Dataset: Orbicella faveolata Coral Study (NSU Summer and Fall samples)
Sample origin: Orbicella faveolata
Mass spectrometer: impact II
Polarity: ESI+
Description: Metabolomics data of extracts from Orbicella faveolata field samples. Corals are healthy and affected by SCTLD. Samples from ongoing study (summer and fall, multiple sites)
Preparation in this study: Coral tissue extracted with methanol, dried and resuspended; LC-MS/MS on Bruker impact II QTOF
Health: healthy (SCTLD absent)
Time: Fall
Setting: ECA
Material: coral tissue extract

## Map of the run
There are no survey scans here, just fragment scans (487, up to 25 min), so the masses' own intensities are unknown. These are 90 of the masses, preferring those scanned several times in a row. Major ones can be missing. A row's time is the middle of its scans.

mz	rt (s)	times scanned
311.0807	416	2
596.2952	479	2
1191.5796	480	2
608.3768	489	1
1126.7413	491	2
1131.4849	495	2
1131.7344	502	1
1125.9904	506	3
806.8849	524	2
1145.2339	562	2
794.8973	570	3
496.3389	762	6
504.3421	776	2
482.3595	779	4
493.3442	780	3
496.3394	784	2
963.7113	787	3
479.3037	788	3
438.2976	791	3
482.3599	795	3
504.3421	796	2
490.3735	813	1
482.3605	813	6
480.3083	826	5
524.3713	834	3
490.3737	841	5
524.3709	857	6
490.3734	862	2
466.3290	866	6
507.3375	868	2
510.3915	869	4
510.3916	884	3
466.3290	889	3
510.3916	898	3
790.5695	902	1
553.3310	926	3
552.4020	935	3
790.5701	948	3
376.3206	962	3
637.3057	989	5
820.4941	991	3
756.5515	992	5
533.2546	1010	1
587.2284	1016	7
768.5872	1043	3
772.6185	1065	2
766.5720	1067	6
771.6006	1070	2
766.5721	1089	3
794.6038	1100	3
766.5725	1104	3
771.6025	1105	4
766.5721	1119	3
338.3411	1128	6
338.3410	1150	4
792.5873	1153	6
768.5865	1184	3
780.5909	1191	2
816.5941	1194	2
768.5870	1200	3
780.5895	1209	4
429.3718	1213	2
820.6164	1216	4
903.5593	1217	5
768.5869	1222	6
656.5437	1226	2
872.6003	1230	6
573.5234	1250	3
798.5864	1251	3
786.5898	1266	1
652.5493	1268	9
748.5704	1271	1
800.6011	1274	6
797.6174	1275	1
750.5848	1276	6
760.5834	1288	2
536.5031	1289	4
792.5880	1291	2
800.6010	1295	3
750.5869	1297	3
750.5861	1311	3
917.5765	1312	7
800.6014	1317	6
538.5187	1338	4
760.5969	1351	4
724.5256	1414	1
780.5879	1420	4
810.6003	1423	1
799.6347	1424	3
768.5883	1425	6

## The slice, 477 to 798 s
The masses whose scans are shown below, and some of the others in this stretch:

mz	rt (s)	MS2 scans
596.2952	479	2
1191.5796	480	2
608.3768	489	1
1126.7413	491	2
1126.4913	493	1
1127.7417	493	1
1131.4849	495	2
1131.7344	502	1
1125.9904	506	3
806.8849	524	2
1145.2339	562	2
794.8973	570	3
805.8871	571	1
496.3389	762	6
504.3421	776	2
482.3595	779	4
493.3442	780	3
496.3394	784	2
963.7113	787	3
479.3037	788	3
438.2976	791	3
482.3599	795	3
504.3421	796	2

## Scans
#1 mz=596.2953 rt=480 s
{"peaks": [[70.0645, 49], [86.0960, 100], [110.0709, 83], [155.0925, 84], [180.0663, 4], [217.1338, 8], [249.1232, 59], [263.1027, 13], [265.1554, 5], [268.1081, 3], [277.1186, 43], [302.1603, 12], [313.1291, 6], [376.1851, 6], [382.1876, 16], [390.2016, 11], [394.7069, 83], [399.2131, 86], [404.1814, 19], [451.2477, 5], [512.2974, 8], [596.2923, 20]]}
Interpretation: By mass alone: 110.0709 C5H8N3+, 86.0960 C5H12N+, 70.0645 C4H8N+. Possible markers: 110.0709 (histidine immonium), 86.0960 (leucine or isoleucine immonium), 70.0645 (proline immonium). No confident formula. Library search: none.

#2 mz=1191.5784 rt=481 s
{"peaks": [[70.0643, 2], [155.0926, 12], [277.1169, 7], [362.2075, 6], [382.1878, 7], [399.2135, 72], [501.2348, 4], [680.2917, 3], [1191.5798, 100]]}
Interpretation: Best ion formula, uncertain: C60H79N12O14+. Estimated probability 0.57.
Fragment ions: 1191.5798 C60H79N12O14+ precursor; 155.0926 C6H11N4O+

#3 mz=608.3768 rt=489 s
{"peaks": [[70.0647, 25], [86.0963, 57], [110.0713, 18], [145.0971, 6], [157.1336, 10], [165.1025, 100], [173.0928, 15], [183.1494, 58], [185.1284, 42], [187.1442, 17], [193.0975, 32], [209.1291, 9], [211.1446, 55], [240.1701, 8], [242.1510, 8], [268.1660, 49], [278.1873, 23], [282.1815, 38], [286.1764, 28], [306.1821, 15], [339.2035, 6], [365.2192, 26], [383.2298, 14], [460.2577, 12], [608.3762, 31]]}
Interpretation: By mass alone: 157.1336 C8H17N2O+, 86.0963 C5H12N+, 70.0647 C4H8N+. Possible markers: 86.0963 (leucine or isoleucine immonium), 70.0647 (proline immonium). No confident formula. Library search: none.

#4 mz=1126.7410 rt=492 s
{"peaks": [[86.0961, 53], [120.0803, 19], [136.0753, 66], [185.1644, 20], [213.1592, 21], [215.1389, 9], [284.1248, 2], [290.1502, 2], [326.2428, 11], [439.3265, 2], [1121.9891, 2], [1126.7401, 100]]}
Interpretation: By mass alone: 120.0803 C8H10N+, 86.0961 C5H12N+. Possible markers: 120.0803 (phenylalanine immonium), 86.0961 (leucine or isoleucine immonium). No confident formula. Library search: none.

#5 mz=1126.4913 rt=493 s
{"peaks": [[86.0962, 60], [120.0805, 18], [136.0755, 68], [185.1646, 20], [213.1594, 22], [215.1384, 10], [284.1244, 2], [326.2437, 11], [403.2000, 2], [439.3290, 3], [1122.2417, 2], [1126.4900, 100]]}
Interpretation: By mass alone: 120.0805 C8H10N+, 86.0962 C5H12N+. Possible markers: 120.0805 (phenylalanine immonium), 86.0962 (leucine or isoleucine immonium). No confident formula. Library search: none.

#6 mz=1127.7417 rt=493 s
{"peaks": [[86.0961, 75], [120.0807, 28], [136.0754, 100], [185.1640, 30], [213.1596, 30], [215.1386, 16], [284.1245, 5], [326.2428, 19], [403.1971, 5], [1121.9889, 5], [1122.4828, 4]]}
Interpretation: By mass alone: 120.0807 C8H10N+, 86.0961 C5H12N+. Possible markers: 120.0807 (phenylalanine immonium), 86.0961 (leucine or isoleucine immonium). No confident formula. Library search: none.

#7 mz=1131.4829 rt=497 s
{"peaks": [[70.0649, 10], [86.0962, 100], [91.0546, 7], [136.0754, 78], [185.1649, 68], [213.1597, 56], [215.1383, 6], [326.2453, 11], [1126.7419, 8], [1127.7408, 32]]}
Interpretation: By mass alone: 91.0546 C7H7+, 86.0962 C5H12N+, 70.0649 C4H8N+. Possible markers: 86.0962 (leucine or isoleucine immonium). No confident formula. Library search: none.

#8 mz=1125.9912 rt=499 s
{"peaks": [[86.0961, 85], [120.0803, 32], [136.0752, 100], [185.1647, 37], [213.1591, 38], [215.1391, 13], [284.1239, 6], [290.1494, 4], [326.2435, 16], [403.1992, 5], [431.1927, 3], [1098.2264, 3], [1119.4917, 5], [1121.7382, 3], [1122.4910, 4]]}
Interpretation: By mass alone: 120.0803 C8H10N+, 86.0961 C5H12N+. Possible markers: 120.0803 (phenylalanine immonium), 86.0961 (leucine or isoleucine immonium). No confident formula. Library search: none.

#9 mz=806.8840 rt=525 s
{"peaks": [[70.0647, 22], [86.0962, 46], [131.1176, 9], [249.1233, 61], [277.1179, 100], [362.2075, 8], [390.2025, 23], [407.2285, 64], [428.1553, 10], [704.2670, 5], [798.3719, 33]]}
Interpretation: By mass alone: 86.0962 C5H12N+, 70.0647 C4H8N+. Possible markers: 86.0962 (leucine or isoleucine immonium), 70.0647 (proline immonium). No confident formula. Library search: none.

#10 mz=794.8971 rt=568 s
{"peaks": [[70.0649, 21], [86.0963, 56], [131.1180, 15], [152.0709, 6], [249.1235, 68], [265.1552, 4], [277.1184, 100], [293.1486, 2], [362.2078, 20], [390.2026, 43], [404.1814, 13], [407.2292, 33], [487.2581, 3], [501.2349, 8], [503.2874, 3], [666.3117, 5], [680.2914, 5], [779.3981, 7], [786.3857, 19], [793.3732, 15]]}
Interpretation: By mass alone: 152.0709 C8H10NO2+, 131.1180 C6H15N2O+, 86.0963 C5H12N+, 70.0649 C4H8N+. Possible markers: 86.0963 (leucine or isoleucine immonium), 70.0649 (proline immonium). No confident formula. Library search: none.

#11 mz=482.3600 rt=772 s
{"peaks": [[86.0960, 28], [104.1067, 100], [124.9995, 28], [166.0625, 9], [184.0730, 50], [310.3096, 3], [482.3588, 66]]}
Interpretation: [M+H]+ of LPC O-16:0, C24H52NO6P; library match, given at the level the spectrum supports. Class: ether lysophosphatidylcholine.
Fragment ions: 482.3588 C24H53NO6P+ precursor; 166.0625 C5H13NO3P+; 124.9995 C2H6O4P+; 104.1067 C5H14NO+; 86.0960 C5H12N+

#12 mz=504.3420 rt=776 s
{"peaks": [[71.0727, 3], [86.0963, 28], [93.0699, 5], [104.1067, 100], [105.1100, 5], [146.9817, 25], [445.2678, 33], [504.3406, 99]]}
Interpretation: Appears at about the same time as scan 11, and together they fit one molecule, C24H52NO6P, as [M+H]+ there and [M+Na]+ here. Tentatively the lipid LPC O-16:0 (C24H52NO6P, [M+Na]+). Estimated probability 0.58.
Fragment ions: 504.3406 C24H52NNaO6P+ precursor; 445.2678 C21H43NaO6P+; 146.9817 C2H5NaO4P+; 104.1067 C5H14NO+; 93.0699 C7H9+; 86.0963 C5H12N+

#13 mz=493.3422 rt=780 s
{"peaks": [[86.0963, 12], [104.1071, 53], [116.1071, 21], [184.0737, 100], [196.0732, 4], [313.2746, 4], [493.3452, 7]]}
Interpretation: By mass alone: 116.1071 C6H14NO+, 104.1071 C5H14NO+, 86.0963 C5H12N+. Possible markers: 104.1071 (choline). No confident formula. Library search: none.

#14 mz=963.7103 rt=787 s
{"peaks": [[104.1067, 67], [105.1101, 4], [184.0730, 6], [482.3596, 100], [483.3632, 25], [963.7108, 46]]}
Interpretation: Best ion formula, uncertain: C48H105N2O12P2+. Estimated probability 0.89. Class: Glycerophospholipids.
Fragment ions: 963.7108 C48H105N2O12P2+ precursor; 104.1067 C5H14NO+

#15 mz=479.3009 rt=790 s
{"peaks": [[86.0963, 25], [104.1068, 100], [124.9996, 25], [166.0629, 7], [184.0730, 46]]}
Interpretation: By mass alone: 104.1068 C5H14NO+, 86.0963 C5H12N+. Possible markers: 104.1068 (choline). No confident formula. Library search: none.

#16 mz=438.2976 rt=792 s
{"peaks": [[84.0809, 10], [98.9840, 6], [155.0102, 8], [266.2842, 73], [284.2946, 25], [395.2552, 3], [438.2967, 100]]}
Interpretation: C21H44NO6P, seen as [M+H]+: LPE O-16:1. Compound class: ether lysophosphatidylethanolamine.
Fragment ions: 438.2967 C21H45NO6P+ precursor; 284.2946 C18H38NO+; 266.2842 C18H36N+; 155.0102 C3H8O5P+; 98.9840 H4O4P+; 84.0809 C5H10N+

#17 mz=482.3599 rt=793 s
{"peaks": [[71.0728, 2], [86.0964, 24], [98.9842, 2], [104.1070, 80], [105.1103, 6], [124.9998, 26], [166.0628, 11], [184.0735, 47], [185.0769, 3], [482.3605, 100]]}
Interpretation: C24H52NO6P, seen as [M+H]+: LPC O-16:0. Branching and the place of the chain on the backbone are not determined. (ether lysophosphatidylcholine).
Fragment ions: 482.3605 C24H53NO6P+ precursor; 166.0628 C5H13NO3P+; 124.9998 C2H6O4P+; 104.1070 C5H14NO+; 98.9842 H4O4P+; 86.0964 C5H12N+

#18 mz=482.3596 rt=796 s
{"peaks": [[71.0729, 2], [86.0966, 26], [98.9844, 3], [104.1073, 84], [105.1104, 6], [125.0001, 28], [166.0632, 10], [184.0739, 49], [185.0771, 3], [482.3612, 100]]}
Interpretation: Lipid LPC O-16:0 (C24H52NO6P, [M+H]+), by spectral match. Class: ether lysophosphatidylcholine.
Fragment ions: 482.3612 C24H53NO6P+ precursor; 166.0632 C5H13NO3P+; 125.0001 C2H6O4P+; 104.1073 C5H14NO+; 98.9844 H4O4P+; 86.0966 C5H12N+

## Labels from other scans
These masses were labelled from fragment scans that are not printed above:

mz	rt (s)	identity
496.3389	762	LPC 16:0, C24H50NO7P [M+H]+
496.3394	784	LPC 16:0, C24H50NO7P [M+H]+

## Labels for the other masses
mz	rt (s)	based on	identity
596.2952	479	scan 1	not assigned
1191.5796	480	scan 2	tentatively C60H79N12O14+
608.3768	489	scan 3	not assigned
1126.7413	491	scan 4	not assigned
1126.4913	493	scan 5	not assigned
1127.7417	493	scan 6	not assigned
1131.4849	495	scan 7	not assigned
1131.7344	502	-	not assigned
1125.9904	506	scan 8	not assigned
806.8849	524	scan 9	not assigned
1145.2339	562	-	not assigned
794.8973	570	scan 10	not assigned
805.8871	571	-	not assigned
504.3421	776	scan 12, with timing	probably [M+Na]+ of the molecule that gives 482.3595 (putatively LPC O-16:0)
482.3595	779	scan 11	putatively LPC O-16:0, C24H52NO6P [M+H]+
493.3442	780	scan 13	not assigned
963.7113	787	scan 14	tentatively C48H105N2O12P2+
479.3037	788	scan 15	not assigned
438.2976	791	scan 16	putatively LPE O-16:1, C21H44NO6P [M+H]+
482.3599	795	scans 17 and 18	putatively LPC O-16:0, C24H52NO6P [M+H]+
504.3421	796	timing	probably [M+Na]+ of the molecule that gives 482.3599 (putatively LPC O-16:0)

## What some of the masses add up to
- At 779 s, 2 masses probably come from one molecule, putatively LPC O-16:0 (C24H52NO6P): 482.3595 [M+H]+ and 504.3421 [M+Na]+.
- At 795 s, 2 masses probably come from one molecule, putatively LPC O-16:0 (C24H52NO6P): 482.3599 [M+H]+ and 504.3421 [M+Na]+.